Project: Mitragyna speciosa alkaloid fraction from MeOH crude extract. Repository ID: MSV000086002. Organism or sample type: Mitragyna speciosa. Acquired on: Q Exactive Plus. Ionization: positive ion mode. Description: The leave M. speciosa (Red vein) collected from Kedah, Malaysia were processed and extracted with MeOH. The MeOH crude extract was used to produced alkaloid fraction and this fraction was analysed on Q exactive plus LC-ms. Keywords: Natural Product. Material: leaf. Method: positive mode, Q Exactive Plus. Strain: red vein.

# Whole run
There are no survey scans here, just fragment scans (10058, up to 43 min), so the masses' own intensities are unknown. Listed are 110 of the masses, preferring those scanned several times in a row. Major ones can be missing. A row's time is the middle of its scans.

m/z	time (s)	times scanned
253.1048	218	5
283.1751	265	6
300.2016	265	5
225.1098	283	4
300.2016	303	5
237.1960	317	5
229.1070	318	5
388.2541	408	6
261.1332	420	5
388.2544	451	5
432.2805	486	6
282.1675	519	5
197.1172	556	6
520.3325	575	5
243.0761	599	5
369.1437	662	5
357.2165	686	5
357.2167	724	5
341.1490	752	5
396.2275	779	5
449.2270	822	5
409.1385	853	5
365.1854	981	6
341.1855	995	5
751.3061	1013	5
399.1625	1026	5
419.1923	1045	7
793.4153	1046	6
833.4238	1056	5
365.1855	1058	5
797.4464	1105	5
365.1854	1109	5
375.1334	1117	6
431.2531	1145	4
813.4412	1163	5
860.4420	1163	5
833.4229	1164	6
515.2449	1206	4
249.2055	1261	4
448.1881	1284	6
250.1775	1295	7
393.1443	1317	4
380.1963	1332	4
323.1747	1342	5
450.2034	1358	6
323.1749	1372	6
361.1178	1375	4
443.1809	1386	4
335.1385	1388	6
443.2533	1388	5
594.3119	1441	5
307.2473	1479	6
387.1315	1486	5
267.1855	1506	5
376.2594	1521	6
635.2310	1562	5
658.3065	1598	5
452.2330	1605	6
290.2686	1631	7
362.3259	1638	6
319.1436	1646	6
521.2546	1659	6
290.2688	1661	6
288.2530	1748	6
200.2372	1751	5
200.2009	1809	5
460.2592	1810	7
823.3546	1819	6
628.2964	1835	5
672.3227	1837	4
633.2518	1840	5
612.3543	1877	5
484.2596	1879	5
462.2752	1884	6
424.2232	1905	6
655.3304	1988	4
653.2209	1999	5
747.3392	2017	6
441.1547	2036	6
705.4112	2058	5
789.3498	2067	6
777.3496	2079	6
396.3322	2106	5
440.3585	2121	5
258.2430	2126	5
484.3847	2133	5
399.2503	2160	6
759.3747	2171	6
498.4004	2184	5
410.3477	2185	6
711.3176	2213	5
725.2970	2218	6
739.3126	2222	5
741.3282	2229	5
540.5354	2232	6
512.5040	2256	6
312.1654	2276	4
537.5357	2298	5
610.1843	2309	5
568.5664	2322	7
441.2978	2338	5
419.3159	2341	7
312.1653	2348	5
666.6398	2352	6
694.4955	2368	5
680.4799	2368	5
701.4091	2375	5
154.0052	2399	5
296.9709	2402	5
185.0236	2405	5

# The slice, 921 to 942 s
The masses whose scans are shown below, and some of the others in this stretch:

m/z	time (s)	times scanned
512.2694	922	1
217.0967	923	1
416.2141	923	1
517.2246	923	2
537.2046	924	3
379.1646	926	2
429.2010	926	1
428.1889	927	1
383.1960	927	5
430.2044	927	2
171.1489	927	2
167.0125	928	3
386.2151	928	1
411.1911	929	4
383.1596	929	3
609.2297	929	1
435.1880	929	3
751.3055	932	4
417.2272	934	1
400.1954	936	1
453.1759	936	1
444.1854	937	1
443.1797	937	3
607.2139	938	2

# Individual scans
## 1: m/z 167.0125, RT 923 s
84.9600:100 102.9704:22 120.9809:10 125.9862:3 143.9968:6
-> Reads as inorganic or metal-containing ion.

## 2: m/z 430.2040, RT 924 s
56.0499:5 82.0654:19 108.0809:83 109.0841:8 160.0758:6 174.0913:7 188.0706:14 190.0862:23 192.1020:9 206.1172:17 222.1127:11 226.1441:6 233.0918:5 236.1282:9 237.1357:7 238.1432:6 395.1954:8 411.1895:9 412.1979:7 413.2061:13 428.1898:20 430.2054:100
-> By mass alone: 108.0809 C7H10N+, 82.0654 C5H8N+, 56.0499 C3H6N+. No formula scored well. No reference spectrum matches.

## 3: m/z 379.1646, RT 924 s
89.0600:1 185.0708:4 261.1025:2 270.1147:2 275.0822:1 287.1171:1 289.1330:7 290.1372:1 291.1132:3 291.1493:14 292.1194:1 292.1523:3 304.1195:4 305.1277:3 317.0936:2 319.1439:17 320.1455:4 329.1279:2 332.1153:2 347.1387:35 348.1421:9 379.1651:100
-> Ion C22H23N2O4+, likely [M+H]+ of C22H22N2O4; structure open.
Fragment ions: m/z 185.0708 C11H9N2O+; m/z 261.1025 C17H13N2O+; m/z 289.1330 C19H17N2O+ (C3H6O3 lost); m/z 291.1132 C18H15N2O2+ (C4H8O2 lost); m/z 291.1493 C19H19N2O+ (C3H4O3 lost); m/z 304.1195 C19H16N2O2+•; m/z 305.1277 C19H17N2O2+ (C3H6O2 lost); m/z 317.0936 C19H13N2O3+; m/z 319.1439 C20H19N2O2+ (C2H4O2 lost); m/z 329.1279 C21H17N2O2+; m/z 347.1387 C21H19N2O3+ (CH4O lost); m/z 379.1651 C22H23N2O4+ precursor

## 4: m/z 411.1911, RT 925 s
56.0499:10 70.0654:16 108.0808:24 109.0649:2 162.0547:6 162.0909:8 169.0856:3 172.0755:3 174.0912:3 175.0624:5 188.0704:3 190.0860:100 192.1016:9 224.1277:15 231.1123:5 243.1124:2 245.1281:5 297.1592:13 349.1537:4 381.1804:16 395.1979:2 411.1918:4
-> Ion C23H27N2O5+, likely [M+H]+ of C23H26N2O5; structure open.
Fragment ions: m/z 56.0499 C3H6N+; m/z 70.0654 C4H8N+; m/z 108.0808 C7H10N+; m/z 162.0547 C9H8NO2+; m/z 162.0909 C10H12NO+; m/z 190.0860 C11H12NO2+; m/z 192.1016 C11H14NO2+; m/z 224.1277 C12H18NO3+; m/z 231.1123 C13H15N2O2+; m/z 245.1281 C14H17N2O2+; m/z 297.1592 C18H21N2O2+; m/z 381.1804 C22H25N2O4+ (CH2O lost); m/z 411.1918 C23H27N2O5+ precursor

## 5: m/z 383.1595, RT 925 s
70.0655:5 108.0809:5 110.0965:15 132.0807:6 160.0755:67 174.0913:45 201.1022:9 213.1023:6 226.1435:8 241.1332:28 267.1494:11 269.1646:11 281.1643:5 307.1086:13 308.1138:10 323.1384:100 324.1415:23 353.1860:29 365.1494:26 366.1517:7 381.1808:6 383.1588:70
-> Ion C21H23N2O5+, likely [M+H]+ of C21H22N2O5; structure open.
Fragment ions: m/z 70.0655 C4H8N+; m/z 108.0809 C7H10N+; m/z 110.0965 C7H12N+; m/z 132.0807 C9H10N+; m/z 160.0755 C10H10NO+; m/z 174.0913 C11H12NO+; m/z 201.1022 C12H13N2O+; m/z 213.1023 C13H13N2O+; m/z 241.1332 C15H17N2O+; m/z 267.1494 C17H19N2O+; m/z 269.1646 C17H21N2O+; m/z 281.1643 C18H21N2O+; m/z 307.1086 C18H15N2O3+ (C3H8O2 lost); m/z 323.1384 C19H19N2O3+ (C2H4O2 lost); m/z 365.1494 C21H21N2O4+ (H2O lost); m/z 383.1588 C21H23N2O5+ precursor

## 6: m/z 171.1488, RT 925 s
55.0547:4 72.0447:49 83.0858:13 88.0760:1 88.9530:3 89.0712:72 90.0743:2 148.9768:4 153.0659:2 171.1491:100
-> Ion C9H19N2O+, likely [M+H]+ of C9H18N2O; structure open.
Chance of each structure for C9H18N2O [M+H]+: 3-Cyclohexyl-1,1-dimethylurea, CN(C)C(=O)NC1CCCCC1: 14%; other: 86%
Fragment ions: m/z 55.0547 C4H7+; m/z 72.0447 C3H6NO+ (C6H13N lost); m/z 83.0858 C6H11+ (C3H8N2O lost); m/z 89.0712 C3H9N2O+ (C6H10 lost); m/z 171.1491 C9H19N2O+ precursor

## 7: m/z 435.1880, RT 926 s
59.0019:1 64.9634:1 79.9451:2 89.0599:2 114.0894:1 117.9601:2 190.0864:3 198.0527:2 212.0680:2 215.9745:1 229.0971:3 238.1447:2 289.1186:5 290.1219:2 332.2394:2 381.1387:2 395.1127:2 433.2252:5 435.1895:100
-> Ion formula C23H28N2NaO5+; adduct and structure open. Another ion of the same compound would help confirm this.

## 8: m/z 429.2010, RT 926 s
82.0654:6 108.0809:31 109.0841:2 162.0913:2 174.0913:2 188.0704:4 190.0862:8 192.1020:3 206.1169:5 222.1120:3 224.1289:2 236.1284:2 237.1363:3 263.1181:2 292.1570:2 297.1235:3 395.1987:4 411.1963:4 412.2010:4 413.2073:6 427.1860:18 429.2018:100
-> Ion formula probably C23H29N2O6+.
Fragment ions: m/z 82.0654 C5H8N+; m/z 108.0809 C7H10N+; m/z 162.0913 C10H12NO+; m/z 174.0913 C11H12NO+; m/z 188.0704 C11H10NO2+; m/z 190.0862 C11H12NO2+; m/z 192.1020 C11H14NO2+; m/z 206.1169 C12H16NO2+; m/z 222.1120 C12H16NO3+; m/z 224.1289 C12H18NO3+; m/z 236.1284 C13H18NO3+; m/z 263.1181 C17H15N2O+; m/z 297.1235 C17H17N2O3+; m/z 412.2010 C23H28N2O5+•; m/z 429.2018 C23H29N2O6+ precursor

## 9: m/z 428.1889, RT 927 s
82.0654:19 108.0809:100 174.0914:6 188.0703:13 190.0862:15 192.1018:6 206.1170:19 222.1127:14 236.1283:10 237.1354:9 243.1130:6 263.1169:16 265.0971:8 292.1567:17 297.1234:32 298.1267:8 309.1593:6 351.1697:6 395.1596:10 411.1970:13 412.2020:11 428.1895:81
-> Ion C23H27N2O6+, likely [M+H]+ of C23H26N2O6; structure open. The selected precursor is its M+1 isotope peak.

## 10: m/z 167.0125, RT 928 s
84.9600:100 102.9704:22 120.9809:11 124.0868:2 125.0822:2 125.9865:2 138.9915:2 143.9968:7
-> Reads as inorganic or metal-containing ion.

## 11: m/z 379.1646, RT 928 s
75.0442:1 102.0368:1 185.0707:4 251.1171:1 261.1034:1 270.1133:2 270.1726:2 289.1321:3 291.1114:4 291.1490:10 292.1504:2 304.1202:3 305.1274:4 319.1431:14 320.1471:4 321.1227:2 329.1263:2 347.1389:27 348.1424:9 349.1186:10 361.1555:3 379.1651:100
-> Ion C22H23N2O4+, likely [M+H]+ of C22H22N2O4; structure open.
Fragment ions: m/z 75.0442 C3H7O2+; m/z 185.0707 C11H9N2O+; m/z 251.1171 C16H15N2O+; m/z 261.1034 C17H13N2O+; m/z 270.1133 C16H16NO3+; m/z 289.1321 C19H17N2O+ (C3H6O3 lost); m/z 291.1114 C18H15N2O2+ (C4H8O2 lost); m/z 291.1490 C19H19N2O+ (C3H4O3 lost); m/z 304.1202 C19H16N2O2+•; m/z 305.1274 C19H17N2O2+ (C3H6O2 lost); m/z 319.1431 C20H19N2O2+ (C2H4O2 lost); m/z 321.1227 C19H17N2O3+ (C3H6O lost); m/z 347.1389 C21H19N2O3+ (CH4O lost); m/z 349.1186 C20H17N2O4+ (C2H6 lost); m/z 361.1555 C22H21N2O3+ (H2O lost); m/z 379.1651 C22H23N2O4+ precursor

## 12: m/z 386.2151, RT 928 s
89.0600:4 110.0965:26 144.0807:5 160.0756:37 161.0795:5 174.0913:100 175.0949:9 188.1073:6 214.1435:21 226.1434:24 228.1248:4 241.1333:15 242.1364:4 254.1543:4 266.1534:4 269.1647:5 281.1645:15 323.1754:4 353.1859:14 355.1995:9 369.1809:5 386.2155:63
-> Ion formula C22H29N2O4+; adduct and structure open. The selected precursor is its M+1 isotope peak.

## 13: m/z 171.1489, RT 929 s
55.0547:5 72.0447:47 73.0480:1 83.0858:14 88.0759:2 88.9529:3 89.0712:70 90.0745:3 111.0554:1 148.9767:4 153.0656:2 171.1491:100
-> Ion C9H19N2O+, likely [M+H]+ of C9H18N2O; structure open.
Chance of each structure for C9H18N2O [M+H]+: 3-Cyclohexyl-1,1-dimethylurea, CN(C)C(=O)NC1CCCCC1: 14%; other: 86%
Fragment ions: m/z 55.0547 C4H7+; m/z 72.0447 C3H6NO+ (C6H13N lost); m/z 83.0858 C6H11+ (C3H8N2O lost); m/z 89.0712 C3H9N2O+ (C6H10 lost); m/z 171.1491 C9H19N2O+ precursor

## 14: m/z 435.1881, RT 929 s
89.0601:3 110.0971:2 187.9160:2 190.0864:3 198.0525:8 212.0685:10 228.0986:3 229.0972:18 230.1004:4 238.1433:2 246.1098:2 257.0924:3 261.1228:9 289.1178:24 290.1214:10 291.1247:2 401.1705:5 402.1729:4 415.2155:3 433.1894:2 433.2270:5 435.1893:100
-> Ion formula probably C23H28N2NaO5+.
Fragment ions: m/z 110.0971 C7H12N+; m/z 190.0864 C11H12NO2+; m/z 198.0525 C10H9NNaO2+; m/z 212.0685 C11H11NNaO2+; m/z 228.0986 C12H15NNaO2+; m/z 229.0972 C13H13N2O2+; m/z 238.1433 C13H20NO3+; m/z 246.1098 C12H17NNaO3+; m/z 261.1228 C14H17N2O3+; m/z 435.1893 C23H28N2NaO5+ precursor

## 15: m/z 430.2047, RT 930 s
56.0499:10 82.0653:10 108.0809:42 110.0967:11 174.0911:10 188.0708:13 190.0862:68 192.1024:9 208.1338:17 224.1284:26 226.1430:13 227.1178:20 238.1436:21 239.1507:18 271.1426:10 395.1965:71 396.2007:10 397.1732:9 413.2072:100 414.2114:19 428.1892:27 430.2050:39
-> By mass alone: 110.0967 C7H12N+, 108.0809 C7H10N+, 82.0653 C5H8N+, 56.0499 C3H6N+. No formula scored well. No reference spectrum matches.

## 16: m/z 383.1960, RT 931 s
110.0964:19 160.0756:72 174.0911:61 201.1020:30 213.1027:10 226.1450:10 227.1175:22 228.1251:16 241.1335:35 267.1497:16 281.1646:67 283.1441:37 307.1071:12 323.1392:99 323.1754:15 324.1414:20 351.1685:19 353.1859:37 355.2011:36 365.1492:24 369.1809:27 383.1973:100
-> Ion formula C22H27N2O4+; adduct and structure open.
Fragment ions: m/z 110.0964 C7H12N+; m/z 160.0756 C10H10NO+; m/z 174.0911 C11H12NO+; m/z 201.1020 C12H13N2O+; m/z 213.1027 C13H13N2O+; m/z 226.1450 C12H20NO3+; m/z 227.1175 C14H15N2O+; m/z 228.1251 C14H16N2O+•; m/z 241.1335 C15H17N2O+; m/z 267.1497 C17H19N2O+; m/z 281.1646 C18H21N2O+; m/z 283.1441 C17H19N2O2+; m/z 323.1392 C19H19N2O3+ (C3H8O lost); m/z 323.1754 C20H23N2O2+ (C2H4O2 lost); m/z 351.1685 C21H23N2O3+ (CH4O lost); m/z 353.1859 C21H25N2O3+ (CH2O lost); m/z 355.2011 C21H27N2O3+ (CO lost); m/z 369.1809 C21H25N2O4+ (CH2 lost); m/z 383.1973 C22H27N2O4+ precursor

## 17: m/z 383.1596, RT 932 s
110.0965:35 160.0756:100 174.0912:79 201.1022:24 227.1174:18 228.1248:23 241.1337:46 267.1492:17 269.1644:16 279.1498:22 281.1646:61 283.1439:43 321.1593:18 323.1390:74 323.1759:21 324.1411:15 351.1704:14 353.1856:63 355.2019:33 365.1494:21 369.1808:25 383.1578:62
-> Ion C21H23N2O5+, likely [M+H]+ of C21H22N2O5; structure open.
Fragment ions: m/z 110.0965 C7H12N+; m/z 160.0756 C10H10NO+; m/z 174.0912 C11H12NO+; m/z 201.1022 C12H13N2O+; m/z 227.1174 C14H15N2O+; m/z 228.1248 C14H16N2O+•; m/z 241.1337 C15H17N2O+; m/z 267.1492 C17H19N2O+; m/z 269.1644 C17H21N2O+; m/z 279.1498 C18H19N2O+; m/z 281.1646 C18H21N2O+; m/z 283.1439 C17H19N2O2+; m/z 321.1593 C20H21N2O2+ (CH2O3 lost); m/z 323.1390 C19H19N2O3+ (C2H4O2 lost); m/z 365.1494 C21H21N2O4+ (H2O lost); m/z 383.1578 C21H23N2O5+ precursor

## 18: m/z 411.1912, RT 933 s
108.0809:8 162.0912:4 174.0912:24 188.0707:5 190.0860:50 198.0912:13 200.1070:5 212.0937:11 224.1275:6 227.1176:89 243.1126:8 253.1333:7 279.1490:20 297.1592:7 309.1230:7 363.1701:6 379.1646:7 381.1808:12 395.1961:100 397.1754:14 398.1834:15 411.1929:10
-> Ion formula C23H27N2O5+; adduct and structure open.
Fragment ions: m/z 108.0809 C7H10N+; m/z 162.0912 C10H12NO+; m/z 174.0912 C11H12NO+; m/z 188.0707 C11H10NO2+; m/z 190.0860 C11H12NO2+; m/z 198.0912 C13H12NO+; m/z 200.1070 C13H14NO+; m/z 212.0937 C13H12N2O+•; m/z 224.1275 C12H18NO3+; m/z 227.1176 C14H15N2O+; m/z 243.1126 C14H15N2O2+; m/z 253.1333 C16H17N2O+; m/z 279.1490 C18H19N2O+; m/z 297.1592 C18H21N2O2+; m/z 309.1230 C18H17N2O3+; m/z 363.1701 C22H23N2O3+ (CH4O2 lost); m/z 379.1646 C22H23N2O4+ (CH4O lost); m/z 381.1808 C22H25N2O4+ (CH2O lost); m/z 397.1754 C22H25N2O5+ (CH2 lost); m/z 398.1834 C22H26N2O5+•; m/z 411.1929 C23H27N2O5+ precursor

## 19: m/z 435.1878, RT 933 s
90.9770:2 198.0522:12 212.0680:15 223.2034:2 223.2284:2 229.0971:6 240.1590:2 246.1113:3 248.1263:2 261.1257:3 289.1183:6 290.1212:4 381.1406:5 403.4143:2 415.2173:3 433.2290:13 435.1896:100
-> Ion C23H28N2NaO5+, likely [M+Na]+ of C23H28N2O5; structure open. Another ion of the same compound would help confirm this.
Fragment ions: m/z 198.0522 C10H9NNaO2+; m/z 212.0680 C11H11NNaO2+; m/z 229.0971 C13H13N2O2+; m/z 240.1590 C13H22NO3+; m/z 248.1263 C12H19NNaO3+; m/z 261.1257 C17H18NaO+; m/z 289.1183 C15H17N2O4+; m/z 381.1406 C19H22N2NaO5+ (C4H6 lost); m/z 435.1896 C23H28N2NaO5+ precursor

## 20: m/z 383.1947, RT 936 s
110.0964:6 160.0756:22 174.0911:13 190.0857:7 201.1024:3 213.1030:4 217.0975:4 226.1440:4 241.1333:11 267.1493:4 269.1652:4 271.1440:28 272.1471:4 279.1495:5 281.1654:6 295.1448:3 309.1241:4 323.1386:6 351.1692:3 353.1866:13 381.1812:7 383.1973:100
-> Ion formula C22H27N2O4+; adduct and structure open. This scan alone may not settle the call.
Fragment ions: m/z 110.0964 C7H12N+; m/z 160.0756 C10H10NO+; m/z 174.0911 C11H12NO+; m/z 190.0857 C11H12NO2+; m/z 201.1024 C12H13N2O+; m/z 213.1030 C13H13N2O+; m/z 217.0975 C12H13N2O2+; m/z 226.1440 C12H20NO3+; m/z 241.1333 C15H17N2O+; m/z 267.1493 C17H19N2O+; m/z 269.1652 C17H21N2O+; m/z 271.1440 C16H19N2O2+; m/z 279.1495 C18H19N2O+; m/z 281.1654 C18H21N2O+; m/z 295.1448 C18H19N2O2+ (C4H8O2 lost); m/z 309.1241 C18H17N2O3+ (C4H10O lost); m/z 323.1386 C19H19N2O3+ (C3H8O lost); m/z 351.1692 C21H23N2O3+ (CH4O lost); m/z 353.1866 C21H25N2O3+ (CH2O lost); m/z 383.1973 C22H27N2O4+ precursor

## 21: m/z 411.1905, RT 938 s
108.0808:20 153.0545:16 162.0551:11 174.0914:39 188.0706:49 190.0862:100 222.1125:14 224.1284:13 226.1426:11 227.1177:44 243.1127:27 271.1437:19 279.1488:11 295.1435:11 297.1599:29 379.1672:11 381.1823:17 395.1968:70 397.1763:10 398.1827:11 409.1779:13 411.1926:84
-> Ion formula C23H27N2O5+; adduct and structure open.
Fragment ions: m/z 108.0808 C7H10N+; m/z 153.0545 C8H9O3+; m/z 162.0551 C9H8NO2+; m/z 174.0914 C11H12NO+; m/z 188.0706 C11H10NO2+; m/z 190.0862 C11H12NO2+; m/z 222.1125 C12H16NO3+; m/z 224.1284 C12H18NO3+; m/z 226.1426 C12H20NO3+; m/z 227.1177 C14H15N2O+; m/z 243.1127 C14H15N2O2+; m/z 271.1437 C16H19N2O2+; m/z 279.1488 C18H19N2O+; m/z 295.1435 C18H19N2O2+; m/z 297.1599 C18H21N2O2+; m/z 379.1672 C22H23N2O4+ (CH4O lost); m/z 381.1823 C22H25N2O4+ (CH2O lost); m/z 397.1763 C22H25N2O5+ (CH2 lost); m/z 398.1827 C22H26N2O5+•; m/z 411.1926 C23H27N2O5+ precursor

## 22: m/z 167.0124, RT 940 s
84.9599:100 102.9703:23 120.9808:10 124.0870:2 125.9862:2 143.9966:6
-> Reads as inorganic or metal-containing ion.

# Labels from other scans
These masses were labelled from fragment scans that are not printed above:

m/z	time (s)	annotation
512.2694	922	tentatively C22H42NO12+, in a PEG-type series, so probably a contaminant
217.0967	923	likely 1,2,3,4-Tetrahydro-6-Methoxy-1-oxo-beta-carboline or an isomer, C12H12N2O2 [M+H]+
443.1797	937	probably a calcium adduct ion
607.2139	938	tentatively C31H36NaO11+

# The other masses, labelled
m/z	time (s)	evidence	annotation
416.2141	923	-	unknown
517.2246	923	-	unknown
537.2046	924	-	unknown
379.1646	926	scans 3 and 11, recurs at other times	probably C22H22N2O4 [M+H]+ (perhaps background, or a peak's tail)
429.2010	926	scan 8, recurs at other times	tentatively C23H29N2O6+ (perhaps background, or a peak's tail)
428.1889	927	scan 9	perhaps an isotope peak of C23H27N2O6+
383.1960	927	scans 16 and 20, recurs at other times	C22H27N2O4+ (perhaps background, or a peak's tail)
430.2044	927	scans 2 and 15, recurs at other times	unknown (perhaps background, or a peak's tail)
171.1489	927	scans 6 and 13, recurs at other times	probably C9H18N2O [M+H]+ (perhaps background, or a peak's tail)
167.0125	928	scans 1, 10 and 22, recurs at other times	probably an inorganic or metal-containing ion (perhaps background, or a peak's tail)
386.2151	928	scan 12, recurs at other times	perhaps an isotope peak of C22H29N2O4+ (perhaps background, or a peak's tail)
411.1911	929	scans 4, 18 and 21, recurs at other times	probably C23H26N2O5 [M+H]+ (perhaps background, or a peak's tail)
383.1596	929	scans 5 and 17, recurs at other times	probably C21H22N2O5 [M+H]+ (perhaps background, or a peak's tail)
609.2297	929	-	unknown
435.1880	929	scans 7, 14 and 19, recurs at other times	probably C23H28N2O5 [M+Na]+ (perhaps background, or a peak's tail)
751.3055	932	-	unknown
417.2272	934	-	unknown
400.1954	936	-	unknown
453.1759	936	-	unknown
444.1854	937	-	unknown